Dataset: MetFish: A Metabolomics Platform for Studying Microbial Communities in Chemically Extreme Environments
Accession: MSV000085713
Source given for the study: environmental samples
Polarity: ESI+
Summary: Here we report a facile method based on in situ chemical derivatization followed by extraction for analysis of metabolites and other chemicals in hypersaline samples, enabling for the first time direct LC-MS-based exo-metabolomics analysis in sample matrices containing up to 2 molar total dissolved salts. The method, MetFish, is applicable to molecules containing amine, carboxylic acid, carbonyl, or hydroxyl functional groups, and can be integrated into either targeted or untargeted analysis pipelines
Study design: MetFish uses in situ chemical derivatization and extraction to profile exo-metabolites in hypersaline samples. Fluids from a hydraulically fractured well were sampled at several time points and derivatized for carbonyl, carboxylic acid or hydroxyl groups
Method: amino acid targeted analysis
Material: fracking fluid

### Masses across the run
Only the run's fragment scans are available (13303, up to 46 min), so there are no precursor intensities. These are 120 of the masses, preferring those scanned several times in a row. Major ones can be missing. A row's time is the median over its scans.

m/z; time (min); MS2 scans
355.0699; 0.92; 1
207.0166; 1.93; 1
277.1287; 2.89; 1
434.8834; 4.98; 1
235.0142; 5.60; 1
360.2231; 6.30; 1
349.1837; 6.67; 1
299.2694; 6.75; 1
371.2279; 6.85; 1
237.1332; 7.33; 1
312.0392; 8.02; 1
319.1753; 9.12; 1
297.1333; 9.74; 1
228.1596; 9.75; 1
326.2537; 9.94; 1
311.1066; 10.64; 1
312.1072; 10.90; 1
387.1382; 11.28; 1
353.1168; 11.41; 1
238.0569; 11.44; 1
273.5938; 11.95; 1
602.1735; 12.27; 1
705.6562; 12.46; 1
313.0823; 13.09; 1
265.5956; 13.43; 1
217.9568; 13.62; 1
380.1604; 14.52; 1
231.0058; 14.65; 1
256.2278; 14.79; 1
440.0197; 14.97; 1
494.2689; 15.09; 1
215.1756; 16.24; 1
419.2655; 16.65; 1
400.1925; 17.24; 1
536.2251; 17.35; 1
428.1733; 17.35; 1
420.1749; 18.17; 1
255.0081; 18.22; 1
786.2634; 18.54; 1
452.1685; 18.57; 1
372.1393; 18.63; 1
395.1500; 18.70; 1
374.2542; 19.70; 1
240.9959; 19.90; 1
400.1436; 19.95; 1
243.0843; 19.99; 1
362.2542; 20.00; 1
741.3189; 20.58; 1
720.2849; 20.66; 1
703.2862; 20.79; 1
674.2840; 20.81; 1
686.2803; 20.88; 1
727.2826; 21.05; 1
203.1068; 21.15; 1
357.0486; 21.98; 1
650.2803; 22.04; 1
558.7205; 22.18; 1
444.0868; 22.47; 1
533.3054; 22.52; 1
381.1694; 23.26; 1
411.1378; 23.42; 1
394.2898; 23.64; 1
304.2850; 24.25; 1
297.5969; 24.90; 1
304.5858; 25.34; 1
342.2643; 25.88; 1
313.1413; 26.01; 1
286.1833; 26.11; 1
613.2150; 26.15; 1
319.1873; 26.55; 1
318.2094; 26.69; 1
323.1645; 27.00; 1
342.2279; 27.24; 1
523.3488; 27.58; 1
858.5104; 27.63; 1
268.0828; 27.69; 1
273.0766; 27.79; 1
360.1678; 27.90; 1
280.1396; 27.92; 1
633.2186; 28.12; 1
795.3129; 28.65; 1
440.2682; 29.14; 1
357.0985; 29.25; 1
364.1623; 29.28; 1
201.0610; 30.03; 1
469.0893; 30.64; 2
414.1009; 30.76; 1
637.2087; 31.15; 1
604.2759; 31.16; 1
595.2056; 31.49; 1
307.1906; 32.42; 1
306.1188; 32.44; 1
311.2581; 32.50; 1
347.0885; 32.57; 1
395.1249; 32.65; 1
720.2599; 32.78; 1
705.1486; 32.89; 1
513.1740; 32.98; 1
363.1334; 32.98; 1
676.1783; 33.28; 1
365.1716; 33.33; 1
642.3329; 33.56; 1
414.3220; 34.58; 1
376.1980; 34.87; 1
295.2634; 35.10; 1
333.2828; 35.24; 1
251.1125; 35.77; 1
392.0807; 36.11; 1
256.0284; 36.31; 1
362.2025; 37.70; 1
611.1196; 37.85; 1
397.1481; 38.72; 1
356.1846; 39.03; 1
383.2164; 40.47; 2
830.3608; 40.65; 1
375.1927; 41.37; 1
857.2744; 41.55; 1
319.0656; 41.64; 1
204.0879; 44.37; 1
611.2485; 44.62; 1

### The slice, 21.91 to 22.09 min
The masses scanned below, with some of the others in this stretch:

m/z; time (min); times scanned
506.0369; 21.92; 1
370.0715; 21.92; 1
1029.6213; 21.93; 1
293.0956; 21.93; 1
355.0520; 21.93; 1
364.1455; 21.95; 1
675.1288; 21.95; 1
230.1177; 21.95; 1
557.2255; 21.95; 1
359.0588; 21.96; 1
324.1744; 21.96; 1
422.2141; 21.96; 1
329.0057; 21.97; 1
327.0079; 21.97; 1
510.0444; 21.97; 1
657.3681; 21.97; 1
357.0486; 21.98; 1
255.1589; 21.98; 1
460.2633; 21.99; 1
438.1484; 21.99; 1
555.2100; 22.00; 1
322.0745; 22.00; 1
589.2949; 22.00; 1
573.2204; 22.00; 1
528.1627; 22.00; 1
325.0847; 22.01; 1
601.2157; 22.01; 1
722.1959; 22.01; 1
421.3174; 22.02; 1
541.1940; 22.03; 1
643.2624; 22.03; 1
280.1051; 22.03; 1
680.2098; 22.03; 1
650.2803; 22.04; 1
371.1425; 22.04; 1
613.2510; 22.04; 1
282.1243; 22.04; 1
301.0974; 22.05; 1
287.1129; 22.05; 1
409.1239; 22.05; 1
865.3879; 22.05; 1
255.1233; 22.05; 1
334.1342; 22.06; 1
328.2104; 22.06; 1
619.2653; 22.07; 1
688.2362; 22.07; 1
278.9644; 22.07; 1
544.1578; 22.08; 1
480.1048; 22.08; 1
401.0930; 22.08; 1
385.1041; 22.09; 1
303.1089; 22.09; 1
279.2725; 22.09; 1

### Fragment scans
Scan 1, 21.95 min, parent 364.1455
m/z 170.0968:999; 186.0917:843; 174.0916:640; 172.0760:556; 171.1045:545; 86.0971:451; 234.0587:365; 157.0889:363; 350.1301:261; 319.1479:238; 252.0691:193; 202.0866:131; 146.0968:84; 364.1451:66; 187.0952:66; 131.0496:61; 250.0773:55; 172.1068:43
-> Likely calcium adduct ion: CaC12H28N4O4S+.

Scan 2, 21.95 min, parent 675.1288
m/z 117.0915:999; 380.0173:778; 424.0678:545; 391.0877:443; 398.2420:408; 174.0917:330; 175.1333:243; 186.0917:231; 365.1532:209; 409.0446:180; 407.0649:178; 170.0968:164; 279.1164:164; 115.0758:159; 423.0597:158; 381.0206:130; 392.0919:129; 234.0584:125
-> Low-mass fragments fit 117.0915 C6H13O2+, 115.0758 C6H11O2+. No formula scored well. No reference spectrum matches.

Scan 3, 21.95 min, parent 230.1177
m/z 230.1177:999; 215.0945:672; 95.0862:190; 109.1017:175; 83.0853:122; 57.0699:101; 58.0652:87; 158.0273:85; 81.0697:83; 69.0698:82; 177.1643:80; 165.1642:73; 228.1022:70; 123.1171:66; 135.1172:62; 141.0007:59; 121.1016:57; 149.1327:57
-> Tentative composition C14H16NO2+.
Peaks:
- 57.0699 C4H9+
- 58.0652 C3H8N+
- 69.0698 C5H9+
- 81.0697 C6H9+
- 83.0853 C6H11+
- 95.0862 C7H11+
- 109.1017 C8H13+
- 121.1016 C9H13+
- 215.0945 C13H13NO2+•
- 230.1177 C14H16NO2+ precursor

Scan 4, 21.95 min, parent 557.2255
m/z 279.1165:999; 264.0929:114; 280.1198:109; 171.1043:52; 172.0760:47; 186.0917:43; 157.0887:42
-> Tentative composition C28H37N4O4S2+. Class: Naphthalenes.
Peaks:
- 172.0760 C11H10NO+
- 186.0917 C12H12NO+
- 279.1165 C14H19N2O2S+

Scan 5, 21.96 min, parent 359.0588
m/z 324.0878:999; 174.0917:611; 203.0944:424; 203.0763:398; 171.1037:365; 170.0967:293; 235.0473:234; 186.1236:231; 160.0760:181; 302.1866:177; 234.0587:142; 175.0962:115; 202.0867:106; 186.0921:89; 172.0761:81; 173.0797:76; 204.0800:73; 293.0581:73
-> No formula scored well. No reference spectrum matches.

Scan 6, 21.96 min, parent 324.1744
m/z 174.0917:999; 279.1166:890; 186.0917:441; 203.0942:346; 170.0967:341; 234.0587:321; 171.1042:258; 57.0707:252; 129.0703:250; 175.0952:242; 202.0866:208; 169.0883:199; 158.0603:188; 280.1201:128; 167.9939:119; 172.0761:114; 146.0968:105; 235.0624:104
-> Tentative composition C16H26N3O2S+. This ion alone may not settle the call.
Peaks:
- 57.0707 C4H9+
- 129.0703 C10H9+
- 146.0968 C10H12N+
- 158.0603 C10H8NO+
- 172.0761 C11H10NO+
- 186.0917 C12H12NO+
- 202.0866 C12H12NO2+
- 203.0942 C12H13NO2+•
- 279.1166 C14H19N2O2S+ (loss of C2H7N)

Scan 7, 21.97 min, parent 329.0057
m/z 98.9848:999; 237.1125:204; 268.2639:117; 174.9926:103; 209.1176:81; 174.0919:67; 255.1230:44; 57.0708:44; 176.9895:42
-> Tentative composition C9H19Cl3O4P+. What was isolated is the M+2 isotope of that ion.

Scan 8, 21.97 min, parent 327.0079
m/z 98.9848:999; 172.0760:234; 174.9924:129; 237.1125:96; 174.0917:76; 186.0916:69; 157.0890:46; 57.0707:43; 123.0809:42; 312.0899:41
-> Likely formula C9H18Cl3O4P ([M+H]+, ion C9H19Cl3O4P+).

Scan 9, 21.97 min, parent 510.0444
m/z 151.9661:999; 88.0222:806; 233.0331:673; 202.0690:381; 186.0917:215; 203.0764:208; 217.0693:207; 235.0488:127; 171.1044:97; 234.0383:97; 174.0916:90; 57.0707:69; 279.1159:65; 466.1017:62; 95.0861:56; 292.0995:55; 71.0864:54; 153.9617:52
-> Low-mass fragments fit 95.0861 C7H11+, 71.0864 C5H11+, 57.0707 C4H9+. No formula scored well. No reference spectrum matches.

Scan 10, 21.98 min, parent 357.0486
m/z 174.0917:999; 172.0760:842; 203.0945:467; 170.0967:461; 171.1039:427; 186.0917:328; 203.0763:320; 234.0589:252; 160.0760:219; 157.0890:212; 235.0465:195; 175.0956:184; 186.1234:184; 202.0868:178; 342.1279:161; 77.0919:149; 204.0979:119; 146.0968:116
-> Formula candidates: C13H14N2O8P+, score 0.69. The first would be C13H13N2O8P as [M+H]+. If C13H14N2O8P+: assigned ions: 202.0868 C12H12NO2+, 186.0917 C12H12NO+, 172.0760 C11H10NO+, 160.0760 C10H10NO+, 146.0968 C10H12N+. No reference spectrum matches.

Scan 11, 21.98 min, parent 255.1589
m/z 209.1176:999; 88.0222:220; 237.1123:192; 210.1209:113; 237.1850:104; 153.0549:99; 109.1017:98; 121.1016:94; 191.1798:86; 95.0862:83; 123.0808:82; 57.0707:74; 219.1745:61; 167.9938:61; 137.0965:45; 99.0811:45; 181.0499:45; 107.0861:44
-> Tentative composition C14H23O4+. This spectrum alone may not be enough to confirm it.
Peaks:
- 57.0707 C4H9+
- 95.0862 C7H11+
- 99.0811 C6H11O+
- 107.0861 C8H11+
- 109.1017 C8H13+
- 121.1016 C9H13+
- 123.0808 C8H11O+
- 137.0965 C9H13O+
- 153.0549 C8H9O3+
- 209.1176 C12H17O3+ (loss of C2H6O)

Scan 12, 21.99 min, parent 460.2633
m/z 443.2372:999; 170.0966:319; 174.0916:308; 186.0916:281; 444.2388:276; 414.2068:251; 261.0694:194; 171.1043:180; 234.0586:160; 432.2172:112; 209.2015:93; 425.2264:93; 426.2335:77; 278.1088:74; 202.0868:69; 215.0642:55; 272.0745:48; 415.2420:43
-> Tentative composition C25H38N3O3S+.
Peaks:
- 186.0916 C12H12NO+
- 202.0868 C12H12NO2+
- 209.2015 C13H25N2+
- 215.0642 C12H11N2S+
- 234.0586 C12H12NO2S+
- 272.0745 C15H14NO2S+
- 415.2420 C24H35N2O2S+ (loss of CH3NO)
- 425.2264 C25H33N2O2S+ (loss of H2O + NH3)
- 443.2372 C25H35N2O3S+ (loss of NH3)

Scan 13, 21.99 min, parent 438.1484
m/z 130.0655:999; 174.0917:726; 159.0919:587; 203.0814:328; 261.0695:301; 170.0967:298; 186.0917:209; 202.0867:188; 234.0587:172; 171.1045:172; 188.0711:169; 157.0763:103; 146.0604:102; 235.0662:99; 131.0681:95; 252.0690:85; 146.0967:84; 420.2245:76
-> Tentatively CN(C)c1cccc2c(S(=O)(=O)NC(Cc3c[nH]c4ccccc34)C(=O)O)cccc12 (C23H23N3O4S, [M+H]+). Class: Naphthalenes.
Candidates for C23H23N3O4S [M+H]+, with the chance of each:
- CN(C)c1cccc2c(S(=O)(=O)NC(Cc3c[nH]c4ccccc34)C(=O)O)cccc12 (0.59)
- not listed (0.41)
Peaks:
- 130.0655 C9H8N+
- 146.0604 C9H8NO+
- 146.0967 C10H12N+
- 157.0763 C10H9N2+
- 159.0919 C10H11N2+
- 186.0917 C12H12NO+
- 188.0711 C11H10NO2+
- 202.0867 C12H12NO2+
- 234.0587 C12H12NO2S+
- 261.0695 C13H13N2O2S+

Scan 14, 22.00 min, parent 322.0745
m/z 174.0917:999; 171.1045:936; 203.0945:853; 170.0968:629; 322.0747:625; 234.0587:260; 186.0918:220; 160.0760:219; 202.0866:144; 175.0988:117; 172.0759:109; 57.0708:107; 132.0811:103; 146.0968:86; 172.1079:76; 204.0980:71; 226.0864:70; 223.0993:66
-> Likely formula C15H15NO5S ([M+H]+, ion C15H16NO5S+).
Peaks:
- 57.0708 C4H9+
- 132.0811 C9H10N+
- 146.0968 C10H12N+
- 160.0760 C10H10NO+
- 172.0759 C11H10NO+
- 186.0918 C12H12NO+
- 202.0866 C12H12NO2+
- 203.0945 C12H13NO2+•
- 226.0864 C14H12NO2+ (loss of CH4O3S)
- 234.0587 C12H12NO2S+ (loss of C3H4O3)
- 322.0747 C15H16NO5S+ precursor

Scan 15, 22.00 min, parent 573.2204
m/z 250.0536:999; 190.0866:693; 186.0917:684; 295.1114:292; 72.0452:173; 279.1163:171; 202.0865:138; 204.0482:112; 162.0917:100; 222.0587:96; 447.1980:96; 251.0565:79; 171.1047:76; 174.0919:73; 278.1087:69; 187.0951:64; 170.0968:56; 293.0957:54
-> Low-mass fragments fit 72.0452 C3H6NO+. No formula scored well. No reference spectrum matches.

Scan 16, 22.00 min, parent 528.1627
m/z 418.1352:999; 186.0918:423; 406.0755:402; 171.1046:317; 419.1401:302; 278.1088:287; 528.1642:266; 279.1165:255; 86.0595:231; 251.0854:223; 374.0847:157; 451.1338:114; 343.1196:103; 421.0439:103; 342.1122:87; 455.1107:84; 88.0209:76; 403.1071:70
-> Formula candidates: C26H30N3O5S2+, score 0.09. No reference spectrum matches.

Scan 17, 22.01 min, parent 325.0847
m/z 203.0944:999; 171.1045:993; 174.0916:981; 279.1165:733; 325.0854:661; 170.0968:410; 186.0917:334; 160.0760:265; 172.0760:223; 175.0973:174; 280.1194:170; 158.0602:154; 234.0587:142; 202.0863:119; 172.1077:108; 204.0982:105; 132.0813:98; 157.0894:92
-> Low-mass fragments fit 132.0813 C9H10N+. No formula scored well. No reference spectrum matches.

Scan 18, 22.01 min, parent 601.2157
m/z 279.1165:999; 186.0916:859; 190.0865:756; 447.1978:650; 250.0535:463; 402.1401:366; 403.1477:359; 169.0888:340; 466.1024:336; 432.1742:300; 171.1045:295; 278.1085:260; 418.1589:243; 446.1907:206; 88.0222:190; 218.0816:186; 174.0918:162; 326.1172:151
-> No formula scored well. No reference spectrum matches.

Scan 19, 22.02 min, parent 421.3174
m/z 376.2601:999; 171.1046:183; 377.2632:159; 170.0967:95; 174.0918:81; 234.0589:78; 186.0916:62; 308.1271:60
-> Losses from the precursor: C2H7N to 376.2601. Formula candidates: C23H41N4O3+, score 0.32. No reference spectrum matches.

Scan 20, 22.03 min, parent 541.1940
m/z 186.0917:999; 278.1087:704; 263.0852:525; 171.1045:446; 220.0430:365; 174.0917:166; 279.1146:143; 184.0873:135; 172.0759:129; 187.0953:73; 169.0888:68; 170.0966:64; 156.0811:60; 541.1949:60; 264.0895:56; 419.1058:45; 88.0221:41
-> Likely formula C27H32N4O4S2 ([M+H]+, ion C27H33N4O4S2+).
Peaks:
- 88.0221 C3H6NS+
- 156.0811 C11H10N+
- 172.0759 C11H10NO+
- 184.0873 C11H10N3+
- 186.0917 C12H12NO+
- 220.0430 C11H10NO2S+
- 263.0852 C13H15N2O2S+
- 278.1087 C14H18N2O2S+•
- 541.1949 C27H33N4O4S2+ precursor

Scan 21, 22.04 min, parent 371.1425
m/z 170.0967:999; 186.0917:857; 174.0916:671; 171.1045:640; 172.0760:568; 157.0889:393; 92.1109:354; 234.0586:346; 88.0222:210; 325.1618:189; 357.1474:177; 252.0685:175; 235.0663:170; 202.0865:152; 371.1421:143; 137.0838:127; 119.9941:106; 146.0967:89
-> Low-mass fragments fit 146.0967 C10H12N+. No formula scored well. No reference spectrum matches.

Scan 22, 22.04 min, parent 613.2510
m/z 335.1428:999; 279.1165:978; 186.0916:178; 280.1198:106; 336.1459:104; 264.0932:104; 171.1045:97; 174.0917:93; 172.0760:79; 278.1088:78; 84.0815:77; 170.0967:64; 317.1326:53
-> Low-mass fragments fit 84.0815 C5H10N+. No formula scored well. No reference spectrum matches.

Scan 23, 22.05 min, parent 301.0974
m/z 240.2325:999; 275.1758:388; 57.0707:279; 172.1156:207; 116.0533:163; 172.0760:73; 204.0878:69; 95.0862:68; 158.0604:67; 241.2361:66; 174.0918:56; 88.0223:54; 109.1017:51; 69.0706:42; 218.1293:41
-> Low-mass fragments fit 109.1017 C8H13+, 95.0862 C7H11+, 57.0707 C4H9+. No formula scored well. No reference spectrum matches.

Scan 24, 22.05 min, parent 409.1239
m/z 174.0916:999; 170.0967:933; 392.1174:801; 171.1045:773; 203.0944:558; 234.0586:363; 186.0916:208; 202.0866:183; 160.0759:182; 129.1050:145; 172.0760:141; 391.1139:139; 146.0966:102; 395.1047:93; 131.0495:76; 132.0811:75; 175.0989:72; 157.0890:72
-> Losses from the precursor: H2O to 391.1139. Low-mass fragments fit 146.0966 C10H12N+, 132.0811 C9H10N+. No formula scored well. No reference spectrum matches.

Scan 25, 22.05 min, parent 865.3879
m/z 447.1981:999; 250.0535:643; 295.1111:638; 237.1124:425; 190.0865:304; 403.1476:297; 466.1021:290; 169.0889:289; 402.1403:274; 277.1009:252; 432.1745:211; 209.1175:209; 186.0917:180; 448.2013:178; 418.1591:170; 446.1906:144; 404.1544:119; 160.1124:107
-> Low-mass fragments fit 160.1124 C11H14N+. No formula scored well. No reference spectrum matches.

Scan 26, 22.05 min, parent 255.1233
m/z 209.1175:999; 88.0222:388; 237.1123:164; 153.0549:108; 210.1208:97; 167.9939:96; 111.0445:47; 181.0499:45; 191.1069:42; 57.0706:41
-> Likely formula C13H18O5 ([M+H]+, ion C13H19O5+).
Peaks:
- 57.0706 C4H9+
- 111.0445 C6H7O2+
- 153.0549 C8H9O3+
- 181.0499 C9H9O4+ (loss of C4H10O)
- 191.1069 C12H15O2+ (loss of CH2O2 + H2O)
- 209.1175 C12H17O3+ (loss of CH2O2)

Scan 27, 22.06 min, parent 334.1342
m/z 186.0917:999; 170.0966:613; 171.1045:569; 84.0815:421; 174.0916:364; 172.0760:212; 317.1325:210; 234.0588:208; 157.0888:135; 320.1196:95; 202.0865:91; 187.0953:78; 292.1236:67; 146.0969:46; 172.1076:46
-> Likely calcium adduct ion: CaC11H26N4O3S+.

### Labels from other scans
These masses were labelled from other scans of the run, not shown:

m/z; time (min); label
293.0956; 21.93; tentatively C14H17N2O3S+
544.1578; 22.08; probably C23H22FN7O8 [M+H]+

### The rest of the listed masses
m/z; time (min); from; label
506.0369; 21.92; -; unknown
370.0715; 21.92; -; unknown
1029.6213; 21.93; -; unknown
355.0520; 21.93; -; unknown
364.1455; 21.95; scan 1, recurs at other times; probably a calcium adduct ion (perhaps background, or a peak's tail)
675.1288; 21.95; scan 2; unknown
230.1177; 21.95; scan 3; tentatively C14H16NO2+
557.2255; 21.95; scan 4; tentatively C28H37N4O4S2+
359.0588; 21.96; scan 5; unknown
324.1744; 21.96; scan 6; tentatively C16H26N3O2S+
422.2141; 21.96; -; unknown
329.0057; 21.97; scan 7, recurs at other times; perhaps an isotope peak of C9H19Cl3O4P+ (perhaps background, or a peak's tail)
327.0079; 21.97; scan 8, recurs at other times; probably C9H18Cl3O4P [M+H]+ (perhaps background, or a peak's tail)
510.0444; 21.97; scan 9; unknown
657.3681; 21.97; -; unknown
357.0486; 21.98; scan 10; unknown
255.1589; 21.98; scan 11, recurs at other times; tentatively C14H23O4+ (perhaps background, or a peak's tail)
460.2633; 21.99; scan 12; tentatively C25H38N3O3S+
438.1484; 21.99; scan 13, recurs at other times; tentatively CN(C)c1cccc2c(S(=O)(=O)NC(Cc3c[nH]c4ccccc34)C(=O)O)cccc12, C23H23N3O4S [M+H]+ (perhaps background, or a peak's tail)
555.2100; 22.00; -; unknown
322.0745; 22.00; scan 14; probably C15H15NO5S [M+H]+
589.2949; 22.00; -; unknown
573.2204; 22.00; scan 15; unknown
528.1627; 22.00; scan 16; unknown
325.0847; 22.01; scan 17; unknown
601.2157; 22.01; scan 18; unknown
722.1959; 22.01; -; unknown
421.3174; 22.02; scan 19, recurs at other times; unknown (perhaps background, or a peak's tail)
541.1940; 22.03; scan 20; probably C27H32N4O4S2 [M+H]+
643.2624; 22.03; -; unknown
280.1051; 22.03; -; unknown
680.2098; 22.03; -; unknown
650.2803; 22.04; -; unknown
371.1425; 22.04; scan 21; unknown
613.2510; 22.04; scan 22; unknown
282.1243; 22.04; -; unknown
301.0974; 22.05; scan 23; unknown
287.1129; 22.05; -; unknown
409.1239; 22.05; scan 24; unknown
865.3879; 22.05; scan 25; unknown
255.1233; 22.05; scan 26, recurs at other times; probably C13H18O5 [M+H]+ (perhaps background, or a peak's tail)
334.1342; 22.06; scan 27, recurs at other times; probably a calcium adduct ion (perhaps background, or a peak's tail)
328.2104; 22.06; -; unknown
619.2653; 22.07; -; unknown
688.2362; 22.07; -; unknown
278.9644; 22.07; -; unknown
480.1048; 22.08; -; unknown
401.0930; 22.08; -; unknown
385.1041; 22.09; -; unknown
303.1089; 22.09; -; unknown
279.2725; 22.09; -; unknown